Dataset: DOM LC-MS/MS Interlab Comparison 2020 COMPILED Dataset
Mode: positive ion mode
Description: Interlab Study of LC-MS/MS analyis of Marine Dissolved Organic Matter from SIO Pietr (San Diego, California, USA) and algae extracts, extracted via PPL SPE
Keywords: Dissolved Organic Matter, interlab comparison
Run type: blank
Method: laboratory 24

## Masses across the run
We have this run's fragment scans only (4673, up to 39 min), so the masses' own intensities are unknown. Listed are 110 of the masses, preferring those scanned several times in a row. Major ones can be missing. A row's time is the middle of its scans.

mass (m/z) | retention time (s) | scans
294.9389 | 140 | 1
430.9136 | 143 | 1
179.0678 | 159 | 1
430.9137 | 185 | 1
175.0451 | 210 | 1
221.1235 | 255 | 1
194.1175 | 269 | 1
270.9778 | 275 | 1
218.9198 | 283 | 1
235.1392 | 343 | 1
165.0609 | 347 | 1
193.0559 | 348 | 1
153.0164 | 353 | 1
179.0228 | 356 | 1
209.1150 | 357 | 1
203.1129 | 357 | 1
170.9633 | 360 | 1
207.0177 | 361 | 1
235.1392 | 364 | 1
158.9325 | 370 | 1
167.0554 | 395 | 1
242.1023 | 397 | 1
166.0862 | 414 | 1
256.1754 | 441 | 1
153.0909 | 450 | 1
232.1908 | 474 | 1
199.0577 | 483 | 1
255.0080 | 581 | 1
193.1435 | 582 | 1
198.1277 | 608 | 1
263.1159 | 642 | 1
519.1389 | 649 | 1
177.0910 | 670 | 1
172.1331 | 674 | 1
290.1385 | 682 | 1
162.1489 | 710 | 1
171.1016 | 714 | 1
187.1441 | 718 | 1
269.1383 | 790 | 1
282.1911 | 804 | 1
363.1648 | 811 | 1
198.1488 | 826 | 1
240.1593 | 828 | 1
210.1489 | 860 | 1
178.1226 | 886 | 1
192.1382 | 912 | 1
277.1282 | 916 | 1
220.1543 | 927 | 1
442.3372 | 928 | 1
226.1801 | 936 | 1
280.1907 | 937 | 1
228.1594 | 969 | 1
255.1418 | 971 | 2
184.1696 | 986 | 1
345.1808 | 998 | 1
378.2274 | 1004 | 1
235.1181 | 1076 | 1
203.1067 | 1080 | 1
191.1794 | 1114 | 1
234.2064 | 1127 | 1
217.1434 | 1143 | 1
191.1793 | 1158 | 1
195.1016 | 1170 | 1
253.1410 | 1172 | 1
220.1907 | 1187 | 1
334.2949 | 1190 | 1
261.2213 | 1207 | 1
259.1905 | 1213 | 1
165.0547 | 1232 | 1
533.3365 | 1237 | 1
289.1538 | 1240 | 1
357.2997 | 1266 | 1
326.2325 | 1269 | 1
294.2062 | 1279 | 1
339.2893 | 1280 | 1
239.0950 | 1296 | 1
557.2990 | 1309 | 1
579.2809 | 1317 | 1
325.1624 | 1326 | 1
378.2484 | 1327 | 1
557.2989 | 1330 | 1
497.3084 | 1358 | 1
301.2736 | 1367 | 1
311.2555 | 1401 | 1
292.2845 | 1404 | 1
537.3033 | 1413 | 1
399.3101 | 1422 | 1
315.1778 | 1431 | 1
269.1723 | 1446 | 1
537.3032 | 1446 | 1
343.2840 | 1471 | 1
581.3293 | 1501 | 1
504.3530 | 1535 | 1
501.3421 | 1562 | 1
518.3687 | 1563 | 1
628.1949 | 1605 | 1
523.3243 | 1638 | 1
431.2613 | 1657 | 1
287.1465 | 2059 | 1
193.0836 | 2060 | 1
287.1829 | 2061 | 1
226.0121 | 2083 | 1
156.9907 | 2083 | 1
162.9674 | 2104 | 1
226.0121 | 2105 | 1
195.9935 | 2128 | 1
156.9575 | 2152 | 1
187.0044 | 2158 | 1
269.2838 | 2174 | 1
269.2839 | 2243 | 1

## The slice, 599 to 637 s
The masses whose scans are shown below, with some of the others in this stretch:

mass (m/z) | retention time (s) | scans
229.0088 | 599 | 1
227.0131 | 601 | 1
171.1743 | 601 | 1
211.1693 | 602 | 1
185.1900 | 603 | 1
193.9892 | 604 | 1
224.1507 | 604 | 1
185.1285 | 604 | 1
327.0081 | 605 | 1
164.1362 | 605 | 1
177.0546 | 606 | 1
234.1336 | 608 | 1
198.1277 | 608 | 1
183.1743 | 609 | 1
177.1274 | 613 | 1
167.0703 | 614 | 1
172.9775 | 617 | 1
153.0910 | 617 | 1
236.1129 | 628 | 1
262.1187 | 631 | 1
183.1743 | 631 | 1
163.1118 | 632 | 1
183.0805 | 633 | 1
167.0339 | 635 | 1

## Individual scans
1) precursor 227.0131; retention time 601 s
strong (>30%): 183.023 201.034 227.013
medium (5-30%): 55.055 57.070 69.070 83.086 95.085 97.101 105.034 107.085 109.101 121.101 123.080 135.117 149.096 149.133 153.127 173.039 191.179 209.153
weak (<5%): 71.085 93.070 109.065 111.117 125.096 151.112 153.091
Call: Precursor loses CO2 to 183.023. No formula scored well. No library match.

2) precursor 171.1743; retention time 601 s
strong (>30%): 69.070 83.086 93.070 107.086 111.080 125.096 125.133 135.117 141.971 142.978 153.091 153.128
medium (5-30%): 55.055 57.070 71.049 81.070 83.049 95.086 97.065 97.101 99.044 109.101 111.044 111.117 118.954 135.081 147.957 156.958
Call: Precursor loses C2H6O to 125.133. Ion C11H23O+, likely [M+H]+ of C11H22O; structure open. Some main peaks are unassigned, so the spectrum may be mixed.

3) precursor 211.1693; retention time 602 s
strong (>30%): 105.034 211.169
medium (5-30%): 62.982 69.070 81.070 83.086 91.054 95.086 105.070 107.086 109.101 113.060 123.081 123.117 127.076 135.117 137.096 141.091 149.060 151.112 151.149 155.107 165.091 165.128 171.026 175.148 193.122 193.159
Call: Precursor loses H2O to 193.159, 2 H2O to 175.148, C4H8 to 155.107. Fragments: 123.117 C9H15+, 109.101 C8H13+, 95.086 C7H11+. The ion is C13H23O2+. Estimated probability 1.00.

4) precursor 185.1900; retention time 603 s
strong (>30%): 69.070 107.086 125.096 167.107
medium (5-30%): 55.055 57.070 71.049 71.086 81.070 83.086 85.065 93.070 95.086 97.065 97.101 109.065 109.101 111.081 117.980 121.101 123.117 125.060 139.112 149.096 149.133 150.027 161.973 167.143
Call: Fragments: 97.101 C7H13+, 83.086 C6H11+, 69.070 C5H9+. Ion C12H25O+, likely [M+H]+ of C12H24O; structure open. Some main peaks are unassigned, so the spectrum may be mixed.

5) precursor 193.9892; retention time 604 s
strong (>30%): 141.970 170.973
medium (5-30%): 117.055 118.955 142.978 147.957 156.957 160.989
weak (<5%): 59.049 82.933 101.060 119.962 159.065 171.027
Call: Likely inorganic or metal-containing ion. Estimated probability 0.80.

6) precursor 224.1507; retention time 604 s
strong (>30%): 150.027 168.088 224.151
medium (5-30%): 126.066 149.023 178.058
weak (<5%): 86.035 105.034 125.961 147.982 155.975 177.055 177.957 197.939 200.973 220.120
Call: Precursor loses C4H8 to 168.088. Tentative composition C10H18N5O+. This spectrum alone may not be enough to confirm it. Estimated probability 0.67.
Ranked candidates for C10H17N5O [M+H]+: CC(C)(C)Nc1nc(NC2CC2)nc(=O)[nH]1, p=14%; C=CCOc1nc(N)nc(NC(C)(C)C)n1 (in silico), p=9%; none of these, p=77%

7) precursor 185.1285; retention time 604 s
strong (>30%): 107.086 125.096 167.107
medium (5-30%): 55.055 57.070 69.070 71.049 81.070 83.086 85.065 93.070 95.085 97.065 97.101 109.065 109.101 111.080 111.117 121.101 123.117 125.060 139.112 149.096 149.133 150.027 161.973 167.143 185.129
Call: Fragment formulas: 125.096 C8H13O+, 107.086 C8H11+. Ion C9H17N2O2+, likely [M+H]+ of C9H16N2O2; structure open. Estimated probability 0.77.

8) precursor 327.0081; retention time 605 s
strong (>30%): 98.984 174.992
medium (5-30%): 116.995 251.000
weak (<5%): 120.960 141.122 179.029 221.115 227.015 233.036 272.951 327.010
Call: Tentative composition C9H19Cl3O4P+. Estimated probability 0.88.

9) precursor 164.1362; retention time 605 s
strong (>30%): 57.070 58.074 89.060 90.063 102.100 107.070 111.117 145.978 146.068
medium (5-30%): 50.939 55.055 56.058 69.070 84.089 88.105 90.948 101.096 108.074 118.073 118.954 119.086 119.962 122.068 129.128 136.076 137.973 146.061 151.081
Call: Precursor loses C4H8 to 108.074. No formula scored well. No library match.

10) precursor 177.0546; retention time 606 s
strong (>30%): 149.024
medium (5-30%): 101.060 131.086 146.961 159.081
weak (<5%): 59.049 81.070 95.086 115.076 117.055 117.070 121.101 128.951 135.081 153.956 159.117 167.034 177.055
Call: Precursor loses C2H4 to 149.024. [M+H-H2O]+ of C10H10O4; a weak lead is Monoethyl phthalate, CCOC(=O)c1ccccc1C(=O)O or something close to it. Estimated probability 0.61.
Ranked candidates for C10H10O4 [M+H-H2O]+: Monoethyl phthalate, CCOC(=O)c1ccccc1C(=O)O, p=27%; none of these, p=73%

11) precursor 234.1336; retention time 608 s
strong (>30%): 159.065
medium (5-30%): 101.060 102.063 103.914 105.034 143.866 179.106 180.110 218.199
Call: Ion C10H20NO5+, likely [M+NH4]+ of C10H16O5; structure open. Estimated probability 0.88.

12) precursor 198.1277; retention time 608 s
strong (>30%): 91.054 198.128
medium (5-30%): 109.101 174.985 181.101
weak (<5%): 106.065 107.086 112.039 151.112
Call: The ion is C14H16N+. Estimated probability 1.00. Class: Benzene and substituted derivatives.

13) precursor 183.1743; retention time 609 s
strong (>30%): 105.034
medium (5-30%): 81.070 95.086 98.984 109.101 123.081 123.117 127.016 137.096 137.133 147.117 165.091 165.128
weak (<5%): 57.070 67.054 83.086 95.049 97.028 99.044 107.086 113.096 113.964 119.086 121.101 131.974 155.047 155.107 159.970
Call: Fragments: 137.133 C10H17+, 123.117 C9H15+, 109.101 C8H13+, 95.086 C7H11+. Ion C12H23O+, likely [M+H]+ of C12H22O; structure open. Some main peaks are unassigned, so the spectrum may be mixed.

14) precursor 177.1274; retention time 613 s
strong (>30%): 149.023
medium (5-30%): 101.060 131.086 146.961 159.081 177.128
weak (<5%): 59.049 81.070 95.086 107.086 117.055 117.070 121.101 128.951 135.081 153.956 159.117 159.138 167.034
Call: Tentative composition C12H17O+. This spectrum alone may not be enough to confirm it. Some main peaks are unassigned, so the spectrum may be mixed.

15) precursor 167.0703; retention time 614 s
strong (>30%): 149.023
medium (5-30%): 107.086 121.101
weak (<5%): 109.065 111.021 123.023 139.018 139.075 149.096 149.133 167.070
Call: Ion C9H11O3+, likely [M+H]+ of C9H10O3; structure open. Some main peaks are unassigned, so the spectrum may be mixed.

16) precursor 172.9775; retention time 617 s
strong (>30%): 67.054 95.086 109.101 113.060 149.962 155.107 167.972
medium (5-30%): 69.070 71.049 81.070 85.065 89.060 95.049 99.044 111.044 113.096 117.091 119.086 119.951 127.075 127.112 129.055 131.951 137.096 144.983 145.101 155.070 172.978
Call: Precursor loses CO to 144.983. No formula scored well. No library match.

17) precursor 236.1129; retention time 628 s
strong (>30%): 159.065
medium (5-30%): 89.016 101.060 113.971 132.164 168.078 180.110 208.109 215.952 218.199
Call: Fragment formulas: 159.065 C7H11O4+, 101.060 C5H9O2+. [M+NH4]+ of C9H14O6; a weak lead is triacetin, CC(=O)OCC(COC(C)=O)OC(C)=O or something close to it. Estimated probability 0.62.
Ranked candidates for C9H14O6 [M+NH4]+: triacetin, CC(=O)OCC(COC(C)=O)OC(C)=O, p=38%; 1,1-diacetyloxypropan-2-yl acetate, CC(=O)OC(C)C(OC(C)=O)OC(C)=O, p=8%; none of these, p=54%

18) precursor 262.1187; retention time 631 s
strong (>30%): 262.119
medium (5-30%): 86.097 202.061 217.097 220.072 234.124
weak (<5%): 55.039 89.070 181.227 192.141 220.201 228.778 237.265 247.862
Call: Precursor loses CO to 234.124, C3H6 to 220.072, CH3NO to 217.097. Peaks explained: 234.124 C12H16N3O2+, 220.072 C10H10N3O3+, 217.097 C12H13N2O2+, 202.061 C10H8N3O2+. Likely Imazapyr, CC(C)C1(C)NC(c2ncccc2C(=O)O)=NC1=O (C13H15N3O3, [M+H]+). Estimated probability 0.81.
Ranked candidates for C13H15N3O3 [M+H]+: Imazapyr, CC(C)C1(C)NC(c2ncccc2C(=O)O)=NC1=O, p=81%; none of these, p=19%

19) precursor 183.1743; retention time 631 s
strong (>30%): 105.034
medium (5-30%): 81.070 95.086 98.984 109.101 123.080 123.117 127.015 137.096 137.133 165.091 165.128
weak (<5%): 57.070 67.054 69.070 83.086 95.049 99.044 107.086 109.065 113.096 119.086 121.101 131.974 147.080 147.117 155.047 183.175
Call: Fragment formulas: 137.133 C10H17+, 123.117 C9H15+, 109.101 C8H13+, 95.086 C7H11+, 81.070 C6H9+. Ion C12H23O+, likely [M+H]+ of C12H22O; structure open. Some main peaks are unassigned, so the spectrum may be mixed.

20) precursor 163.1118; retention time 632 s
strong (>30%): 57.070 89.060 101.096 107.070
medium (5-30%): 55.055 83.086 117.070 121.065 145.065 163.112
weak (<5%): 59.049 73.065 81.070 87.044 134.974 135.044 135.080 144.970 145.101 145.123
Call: Precursor loses C3H6 to 121.065. Assigned ions: 57.070 C4H9+, 55.055 C4H7+. The ion is C11H15O+.

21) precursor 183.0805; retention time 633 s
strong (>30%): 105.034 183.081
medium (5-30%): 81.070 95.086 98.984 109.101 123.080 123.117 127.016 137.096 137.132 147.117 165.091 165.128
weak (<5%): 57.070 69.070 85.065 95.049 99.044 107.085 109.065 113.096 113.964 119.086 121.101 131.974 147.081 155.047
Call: Precursor loses C6H6 to 105.034. [M+H]+ of C13H10O; a weak lead is Benzophenone, O=C(c1ccccc1)c1ccccc1 or something close to it. Estimated probability 0.50.
Ranked candidates for C13H10O [M+H]+: Benzophenone, O=C(c1ccccc1)c1ccccc1, p=36%; none of these, p=64%

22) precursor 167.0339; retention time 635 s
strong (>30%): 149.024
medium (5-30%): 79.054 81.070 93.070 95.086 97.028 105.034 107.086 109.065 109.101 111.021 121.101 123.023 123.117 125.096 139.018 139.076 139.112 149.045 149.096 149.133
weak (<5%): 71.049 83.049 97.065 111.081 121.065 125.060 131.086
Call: Precursor loses H2O to 149.024. Ion C8H7O4+, likely [M+H]+ of C8H6O4; structure open.

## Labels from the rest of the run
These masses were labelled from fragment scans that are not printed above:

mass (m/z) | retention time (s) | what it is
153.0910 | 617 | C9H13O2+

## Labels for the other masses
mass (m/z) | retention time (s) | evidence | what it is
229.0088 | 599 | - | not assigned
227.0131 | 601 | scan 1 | not assigned
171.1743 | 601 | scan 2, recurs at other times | probably C11H22O [M+H]+ (the spectrum may be mixed) (perhaps background, or a peak's tail)
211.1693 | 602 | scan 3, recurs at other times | C13H23O2+ (perhaps background, or a peak's tail)
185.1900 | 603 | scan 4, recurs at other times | probably C12H24O [M+H]+ (the spectrum may be mixed) (perhaps background, or a peak's tail)
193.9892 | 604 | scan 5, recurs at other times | probably an inorganic or metal-containing ion (perhaps background, or a peak's tail)
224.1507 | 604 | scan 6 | tentatively C10H18N5O+
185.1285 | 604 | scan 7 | probably C9H16N2O2 [M+H]+
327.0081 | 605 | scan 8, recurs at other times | tentatively C9H19Cl3O4P+ (perhaps background, or a peak's tail)
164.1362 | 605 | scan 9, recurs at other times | not assigned (perhaps background, or a peak's tail)
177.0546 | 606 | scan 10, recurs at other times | tentatively Monoethyl phthalate or an isomer, C10H10O4 [M+H-H2O]+, usually a lab contaminant (perhaps background, or a peak's tail)
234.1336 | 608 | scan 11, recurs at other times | probably C10H16O5 [M+NH4]+ (perhaps background, or a peak's tail)
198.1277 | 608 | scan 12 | C14H16N+
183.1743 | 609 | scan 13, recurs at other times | probably C12H22O [M+H]+ (the spectrum may be mixed) (perhaps background, or a peak's tail)
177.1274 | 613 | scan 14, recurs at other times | tentatively C12H17O+ (the spectrum may be mixed) (perhaps background, or a peak's tail)
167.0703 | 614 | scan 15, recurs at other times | probably C9H10O3 [M+H]+ (the spectrum may be mixed) (perhaps background, or a peak's tail)
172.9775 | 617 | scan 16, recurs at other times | not assigned (perhaps background, or a peak's tail)
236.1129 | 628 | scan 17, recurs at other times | tentatively triacetin or an isomer, C9H14O6 [M+NH4]+ (perhaps background, or a peak's tail)
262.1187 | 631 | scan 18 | likely Imazapyr, C13H15N3O3 [M+H]+
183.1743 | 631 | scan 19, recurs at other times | probably C12H22O [M+H]+ (the spectrum may be mixed) (perhaps background, or a peak's tail)
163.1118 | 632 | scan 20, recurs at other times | probably C11H15O+ (perhaps background, or a peak's tail)
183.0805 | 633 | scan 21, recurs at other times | tentatively Benzophenone or an isomer, C13H10O [M+H]+, usually a lab contaminant (perhaps background, or a peak's tail)
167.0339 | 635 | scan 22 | probably C8H6O4 [M+H]+